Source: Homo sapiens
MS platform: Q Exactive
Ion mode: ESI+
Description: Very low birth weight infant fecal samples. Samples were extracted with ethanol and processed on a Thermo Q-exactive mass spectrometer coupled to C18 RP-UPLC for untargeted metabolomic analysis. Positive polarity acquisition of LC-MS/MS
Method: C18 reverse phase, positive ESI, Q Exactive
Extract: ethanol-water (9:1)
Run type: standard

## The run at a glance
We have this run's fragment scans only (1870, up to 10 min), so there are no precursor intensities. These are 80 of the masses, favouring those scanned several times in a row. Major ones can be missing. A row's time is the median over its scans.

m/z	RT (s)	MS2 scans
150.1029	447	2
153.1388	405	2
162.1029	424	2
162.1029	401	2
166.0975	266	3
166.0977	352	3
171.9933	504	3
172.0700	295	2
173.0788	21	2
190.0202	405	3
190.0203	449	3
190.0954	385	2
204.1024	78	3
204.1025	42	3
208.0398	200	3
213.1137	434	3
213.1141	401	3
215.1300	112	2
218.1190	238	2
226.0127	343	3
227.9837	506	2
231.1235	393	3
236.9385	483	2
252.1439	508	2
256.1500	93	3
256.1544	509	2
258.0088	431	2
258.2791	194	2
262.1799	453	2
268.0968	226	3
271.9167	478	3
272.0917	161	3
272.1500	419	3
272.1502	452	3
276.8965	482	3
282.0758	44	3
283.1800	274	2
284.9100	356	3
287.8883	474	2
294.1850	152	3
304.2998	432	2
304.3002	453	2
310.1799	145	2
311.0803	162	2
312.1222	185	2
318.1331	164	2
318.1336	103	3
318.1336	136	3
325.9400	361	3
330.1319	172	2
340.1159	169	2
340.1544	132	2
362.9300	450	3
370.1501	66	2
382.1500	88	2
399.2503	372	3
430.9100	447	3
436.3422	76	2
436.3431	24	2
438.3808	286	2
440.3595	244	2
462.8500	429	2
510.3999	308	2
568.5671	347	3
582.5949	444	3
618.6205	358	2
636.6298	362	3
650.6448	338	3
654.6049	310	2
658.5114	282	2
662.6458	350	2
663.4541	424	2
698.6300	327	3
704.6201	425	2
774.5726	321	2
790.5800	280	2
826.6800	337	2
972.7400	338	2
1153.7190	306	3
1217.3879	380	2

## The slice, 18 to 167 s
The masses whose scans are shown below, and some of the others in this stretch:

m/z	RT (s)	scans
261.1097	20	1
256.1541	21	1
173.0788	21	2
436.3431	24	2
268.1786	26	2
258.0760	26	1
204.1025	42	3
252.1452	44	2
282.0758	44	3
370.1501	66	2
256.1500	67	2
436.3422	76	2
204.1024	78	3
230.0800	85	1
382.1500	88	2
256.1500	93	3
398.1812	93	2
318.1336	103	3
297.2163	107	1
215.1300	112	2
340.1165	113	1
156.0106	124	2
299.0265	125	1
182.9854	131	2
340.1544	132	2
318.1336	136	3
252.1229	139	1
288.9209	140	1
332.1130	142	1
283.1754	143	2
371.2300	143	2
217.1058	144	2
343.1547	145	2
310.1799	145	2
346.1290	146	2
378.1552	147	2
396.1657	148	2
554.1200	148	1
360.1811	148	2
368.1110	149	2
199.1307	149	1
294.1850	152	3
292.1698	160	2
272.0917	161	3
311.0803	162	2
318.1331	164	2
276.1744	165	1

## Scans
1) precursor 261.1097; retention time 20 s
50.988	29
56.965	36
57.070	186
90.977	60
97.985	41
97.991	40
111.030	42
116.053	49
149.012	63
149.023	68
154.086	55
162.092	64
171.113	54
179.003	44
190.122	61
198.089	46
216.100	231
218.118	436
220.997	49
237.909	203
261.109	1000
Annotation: Composition C13H18NaO4+; not identified further. Another ion of the same compound would help confirm this.

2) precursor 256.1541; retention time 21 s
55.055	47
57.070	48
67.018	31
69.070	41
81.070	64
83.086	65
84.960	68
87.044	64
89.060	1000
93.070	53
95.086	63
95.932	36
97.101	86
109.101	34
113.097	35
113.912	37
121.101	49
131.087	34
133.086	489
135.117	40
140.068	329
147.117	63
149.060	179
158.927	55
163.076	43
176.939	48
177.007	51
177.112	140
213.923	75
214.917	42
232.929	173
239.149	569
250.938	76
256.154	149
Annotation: Best ion formula, uncertain: C13H22NO4+. Another ion of the same compound would help confirm this. Estimated probability 0.73.
Annotated peaks:
- 55.055 = C4H7+
- 57.070 = C4H9+
- 69.070 = C5H9+
- 81.070 = C6H9+
- 83.086 = C6H11+
- 87.044 = C4H7O2+
- 89.060 = C4H9O2+
- 93.070 = C7H9+
- 95.086 = C7H11+
- 97.101 = C7H13+
- 121.101 = C9H13+
- 133.086 = C6H13O3+
- 147.117 = C11H15+
- 163.076 = C10H11O2+
- 177.112 = C8H17O4+ (C5H5N lost)
- 256.154 = C13H22NO4+ (precursor)

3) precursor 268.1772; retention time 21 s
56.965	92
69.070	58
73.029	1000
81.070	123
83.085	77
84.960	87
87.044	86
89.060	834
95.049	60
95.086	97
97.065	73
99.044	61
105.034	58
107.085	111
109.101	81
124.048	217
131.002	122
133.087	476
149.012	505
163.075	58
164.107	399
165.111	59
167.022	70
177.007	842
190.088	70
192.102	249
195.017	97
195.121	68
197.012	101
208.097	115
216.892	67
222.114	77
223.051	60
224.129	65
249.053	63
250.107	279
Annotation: Best ion formula, uncertain: C11H26NO6+. A better scan would help confirm this. Estimated probability 0.78.
Annotated peaks:
- 69.070 = C5H9+
- 73.029 = C3H5O2+
- 81.070 = C6H9+
- 83.085 = C6H11+
- 87.044 = C4H7O2+
- 89.060 = C4H9O2+
- 95.049 = C6H7O+
- 95.086 = C7H11+
- 97.065 = C6H9O+
- 99.044 = C5H7O2+
- 105.034 = C7H5O+
- 107.085 = C8H11+
- 109.101 = C8H13+
- 133.087 = C6H13O3+
- 164.107 = C10H14NO+

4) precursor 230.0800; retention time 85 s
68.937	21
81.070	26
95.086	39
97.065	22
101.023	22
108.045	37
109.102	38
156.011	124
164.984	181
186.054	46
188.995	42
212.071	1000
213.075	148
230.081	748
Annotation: Best ion formula, uncertain: C13H12NO3+. Estimated probability 0.74.
Annotated peaks:
- 186.054 = C11H8NO2+ (C2H4O lost)
- 212.071 = C13H10NO2+ (H2O lost)
- 230.081 = C13H12NO3+ (precursor)

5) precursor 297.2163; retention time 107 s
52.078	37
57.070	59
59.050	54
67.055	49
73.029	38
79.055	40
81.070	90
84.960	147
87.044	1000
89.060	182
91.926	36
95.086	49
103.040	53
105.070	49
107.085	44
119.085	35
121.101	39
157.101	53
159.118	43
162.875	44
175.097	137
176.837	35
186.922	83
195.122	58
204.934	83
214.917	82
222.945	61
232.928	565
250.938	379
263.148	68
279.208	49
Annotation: Small ions: 103.040 C4H7O3+, 89.060 C4H9O2+, 87.044 C4H7O2+, 81.070 C6H9+, 59.050 C3H7O+, 57.070 C4H9+. Often a marker: 89.060 (polyethylene glycol unit); isomers are possible.

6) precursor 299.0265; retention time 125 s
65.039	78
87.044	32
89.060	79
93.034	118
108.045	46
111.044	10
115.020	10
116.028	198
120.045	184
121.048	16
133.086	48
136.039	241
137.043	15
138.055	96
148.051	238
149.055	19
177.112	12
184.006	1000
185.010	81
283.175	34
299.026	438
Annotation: C10H11N4O3S2+; most likely C10H10N4O3S2 as [M+H]+. No structure assigned. Estimated probability 0.99. Class: Benzene and substituted derivatives.
Structure candidates for C10H10N4O3S2 [M+H]+, most likely first:
- Cc1nnc(NS(=O)(=O)c2ccc(NC=O)cc2)s1 (in silico) 0.22
- something else 0.78
Annotated peaks:
- 65.039 = C5H5+
- 93.034 = C6H5O+
- 108.045 = C6H6NO+
- 116.028 = C3H6N3S+
- 120.045 = C7H6NO+
- 136.039 = C7H6NO2+
- 138.055 = C7H8NO2+
- 148.051 = C7H6N3O+
- 184.006 = C7H6NO3S+
- 299.026 = C10H11N4O3S2+ (precursor)

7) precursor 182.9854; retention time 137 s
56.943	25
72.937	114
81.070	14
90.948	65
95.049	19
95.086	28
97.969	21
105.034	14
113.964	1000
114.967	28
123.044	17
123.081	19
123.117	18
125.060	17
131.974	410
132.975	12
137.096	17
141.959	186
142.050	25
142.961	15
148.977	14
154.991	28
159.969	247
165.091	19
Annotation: Likely inorganic or metal-containing ion. Estimated probability 0.80.

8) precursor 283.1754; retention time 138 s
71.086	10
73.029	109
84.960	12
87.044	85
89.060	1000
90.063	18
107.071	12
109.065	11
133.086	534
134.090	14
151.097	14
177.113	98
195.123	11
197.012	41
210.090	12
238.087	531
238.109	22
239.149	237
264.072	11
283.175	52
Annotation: Likely Hexaethylene glycol, OCCOCCOCCOCCOCCOCCO (C12H26O7, [M+H]+). Estimated probability 0.85. Class: Organooxygen compounds.
Structure candidates for C12H26O7 [M+H]+, most likely first:
- Hexaethylene glycol, OCCOCCOCCOCCOCCOCCO 0.85
- something else 0.15
Annotated peaks:
- 73.029 = C3H5O2+
- 87.044 = C4H7O2+
- 89.060 = C4H9O2+ (*CCOCCO)
- 133.086 = C6H13O3+ (*CCOCCOCCO)
- 177.113 = C8H17O4+ (*CCOCCOCCOCCO)
- 239.149 = C10H23O6+ (C2H4O lost)
- 283.175 = C12H27O7+ (precursor)

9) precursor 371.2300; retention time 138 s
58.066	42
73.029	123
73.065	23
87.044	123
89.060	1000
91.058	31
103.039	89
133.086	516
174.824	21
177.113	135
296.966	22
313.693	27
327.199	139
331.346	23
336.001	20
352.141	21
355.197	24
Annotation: Tentatively Octaethylene glycol, OCCOCCOCCOCCOCCOCCOCCOCCO (C16H34O9, [M+H]+). Estimated probability 0.65.
Structure candidates for C16H34O9 [M+H]+, most likely first:
- Octaethylene glycol, OCCOCCOCCOCCOCCOCCOCCOCCO 0.65
- something else 0.35
Annotated peaks:
- 73.029 = C3H5O2+
- 87.044 = C4H7O2+
- 89.060 = C4H9O2+
- 103.039 = C4H7O3+
- 133.086 = C6H13O3+
- 177.113 = C8H17O4+

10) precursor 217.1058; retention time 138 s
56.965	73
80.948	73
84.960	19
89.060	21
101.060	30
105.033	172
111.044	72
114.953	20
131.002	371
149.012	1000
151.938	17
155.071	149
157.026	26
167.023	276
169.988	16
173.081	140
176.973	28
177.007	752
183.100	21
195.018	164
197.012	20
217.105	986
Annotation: Best ion formula, uncertain: C9H14N4NaO+. A better scan would help confirm this. Much of the strong signal is not assigned to this ion.

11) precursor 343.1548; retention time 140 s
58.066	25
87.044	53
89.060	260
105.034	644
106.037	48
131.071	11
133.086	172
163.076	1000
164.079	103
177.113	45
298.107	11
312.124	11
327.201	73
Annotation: Tentatively Di(propylene glycol) dibenzoate, CC(COCC(C)OC(=O)c1ccccc1)OC(=O)c1ccccc1 (C20H22O5, [M+H]+). Estimated probability 0.59.
Structure candidates for C20H22O5 [M+H]+, most likely first:
- Di(propylene glycol) dibenzoate, CC(COCC(C)OC(=O)c1ccccc1)OC(=O)c1ccccc1 0.59
- 2-(2-benzoyloxypropoxy)propyl benzoate, CC(COC(=O)c1ccccc1)OCC(C)OC(=O)c1ccccc1 0.11
- 3-(3-benzoyloxypropoxy)propyl benzoate, O=C(OCCCOCCCOC(=O)c1ccccc1)c1ccccc1 0.10
- 2-(1-benzoyloxypropan-2-yloxy)propyl benzoate, CC(COC(=O)c1ccccc1)OC(C)COC(=O)c1ccccc1 0.09
- something else 0.11
Annotated peaks:
- 87.044 = C4H7O2+
- 105.034 = C7H5O+
- 163.076 = C10H11O2+

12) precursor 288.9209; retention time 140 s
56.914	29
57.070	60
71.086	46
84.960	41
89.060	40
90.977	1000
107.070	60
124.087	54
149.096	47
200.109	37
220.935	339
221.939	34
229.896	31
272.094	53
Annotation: Likely inorganic or metal-containing ion. Estimated probability 0.80.

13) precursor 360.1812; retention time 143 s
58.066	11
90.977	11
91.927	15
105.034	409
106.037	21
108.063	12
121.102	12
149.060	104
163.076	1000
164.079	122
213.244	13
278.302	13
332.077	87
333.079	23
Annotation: Tentatively Di(propylene glycol) dibenzoate, CC(COCC(C)OC(=O)c1ccccc1)OC(=O)c1ccccc1 (C20H22O5, [M+NH4]+). Estimated probability 0.62.
Structure candidates for C20H22O5 [M+NH4]+, most likely first:
- Di(propylene glycol) dibenzoate, CC(COCC(C)OC(=O)c1ccccc1)OC(=O)c1ccccc1 0.62
- 2-(2-benzoyloxypropoxy)propyl benzoate, CC(COC(=O)c1ccccc1)OCC(C)OC(=O)c1ccccc1 0.14
- 2-(1-benzoyloxypropan-2-yloxy)propyl benzoate, CC(COC(=O)c1ccccc1)OC(C)COC(=O)c1ccccc1 0.06
- 3-(3-benzoyloxypropoxy)propyl benzoate, O=C(OCCCOCCCOC(=O)c1ccccc1)c1ccccc1 0.04
- something else 0.14
Annotated peaks:
- 105.034 = C7H5O+
- 149.060 = C9H9O2+
- 163.076 = C10H11O2+

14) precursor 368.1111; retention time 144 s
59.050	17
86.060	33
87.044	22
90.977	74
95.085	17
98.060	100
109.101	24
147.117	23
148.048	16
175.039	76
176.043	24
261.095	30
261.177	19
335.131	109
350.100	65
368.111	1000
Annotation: Best ion formula, uncertain: C18H19NNaO6+. A better scan would help confirm this. Estimated probability 0.76.
Annotated peaks:
- 59.050 = C3H7O+
- 86.060 = C4H8NO+
- 87.044 = C4H7O2+
- 95.085 = C7H11+
- 98.060 = C5H8NO+
- 109.101 = C8H13+
- 147.117 = C11H15+
- 175.039 = C10H7O3+
- 350.100 = C18H17NNaO5+ (H2O lost)
- 368.111 = C18H19NNaO6+ (precursor)

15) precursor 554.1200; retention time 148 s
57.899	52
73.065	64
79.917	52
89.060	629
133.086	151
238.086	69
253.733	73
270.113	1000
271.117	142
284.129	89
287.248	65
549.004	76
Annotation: Small ions: 89.060 C4H9O2+, 73.065 C4H9O+. Often a marker: 89.060 (polyethylene glycol unit); isomers are possible.

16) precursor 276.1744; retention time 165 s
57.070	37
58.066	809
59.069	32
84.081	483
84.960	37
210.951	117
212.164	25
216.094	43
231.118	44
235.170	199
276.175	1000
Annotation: Composition C20H22N+; not identified further. Estimated probability 1.00. Class: Dibenzocycloheptenes.
Annotated peaks:
- 57.070 = C4H9+
- 58.066 = C3H8N+
- 84.081 = C5H10N+
- 231.118 = C18H15+ (C2H7N lost)
- 276.175 = C20H22N+ (precursor)

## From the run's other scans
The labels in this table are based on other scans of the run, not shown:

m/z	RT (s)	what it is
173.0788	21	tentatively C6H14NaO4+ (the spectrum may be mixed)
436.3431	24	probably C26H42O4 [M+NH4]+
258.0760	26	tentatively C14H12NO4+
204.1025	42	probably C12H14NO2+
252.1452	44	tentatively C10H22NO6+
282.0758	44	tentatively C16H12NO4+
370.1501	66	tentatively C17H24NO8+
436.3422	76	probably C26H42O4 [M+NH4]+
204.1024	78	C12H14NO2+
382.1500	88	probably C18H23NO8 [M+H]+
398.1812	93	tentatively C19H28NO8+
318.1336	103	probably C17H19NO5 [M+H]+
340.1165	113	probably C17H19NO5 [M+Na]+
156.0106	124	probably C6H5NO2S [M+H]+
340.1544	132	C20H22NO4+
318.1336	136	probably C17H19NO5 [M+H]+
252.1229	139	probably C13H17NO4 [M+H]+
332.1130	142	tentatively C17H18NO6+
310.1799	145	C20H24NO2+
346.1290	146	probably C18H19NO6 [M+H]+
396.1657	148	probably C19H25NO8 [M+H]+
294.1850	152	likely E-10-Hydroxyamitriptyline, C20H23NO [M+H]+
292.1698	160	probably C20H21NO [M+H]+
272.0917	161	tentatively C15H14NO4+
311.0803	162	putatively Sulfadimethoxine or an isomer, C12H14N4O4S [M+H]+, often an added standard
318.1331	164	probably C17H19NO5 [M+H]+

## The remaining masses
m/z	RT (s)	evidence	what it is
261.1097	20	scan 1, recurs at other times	probably C13H18NaO4+ (perhaps background, or a peak's tail)
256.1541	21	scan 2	tentatively C13H22NO4+
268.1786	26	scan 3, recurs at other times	tentatively C11H26NO6+ (perhaps background, or a peak's tail)
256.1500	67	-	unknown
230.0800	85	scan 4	tentatively C13H12NO3+
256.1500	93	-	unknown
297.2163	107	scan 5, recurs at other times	unknown (perhaps background, or a peak's tail)
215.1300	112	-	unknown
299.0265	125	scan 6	probably C10H10N4O3S2 [M+H]+
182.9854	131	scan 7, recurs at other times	probably an inorganic or metal-containing ion (perhaps background, or a peak's tail)
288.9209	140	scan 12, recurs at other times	probably an inorganic or metal-containing ion (perhaps background, or a peak's tail)
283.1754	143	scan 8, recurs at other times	likely Hexaethylene glycol, C12H26O7 [M+H]+, usually a lab contaminant (perhaps background, or a peak's tail)
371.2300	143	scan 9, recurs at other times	tentatively Octaethylene glycol, C16H34O9 [M+H]+, usually a lab contaminant (perhaps background, or a peak's tail)
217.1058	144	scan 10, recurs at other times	tentatively C9H14N4NaO+ (the spectrum may be mixed) (perhaps background, or a peak's tail)
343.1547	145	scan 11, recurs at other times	tentatively Di(propylene glycol) dibenzoate, C20H22O5 [M+H]+, usually a lab contaminant (perhaps background, or a peak's tail)
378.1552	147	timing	probably [M+H-H2O]+ of the molecule that gives 396.1657 (C19H25NO8)
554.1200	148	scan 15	unknown
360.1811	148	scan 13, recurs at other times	tentatively Di(propylene glycol) dibenzoate, C20H22O5 [M+NH4]+, usually a lab contaminant (perhaps background, or a peak's tail)
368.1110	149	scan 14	tentatively C18H19NNaO6+
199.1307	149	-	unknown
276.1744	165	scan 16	C20H22N+

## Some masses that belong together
- At 148 s, 2 masses probably come from one molecule, C19H25NO8: 396.1657 [M+H]+ and 378.1552 [M+H-H2O]+.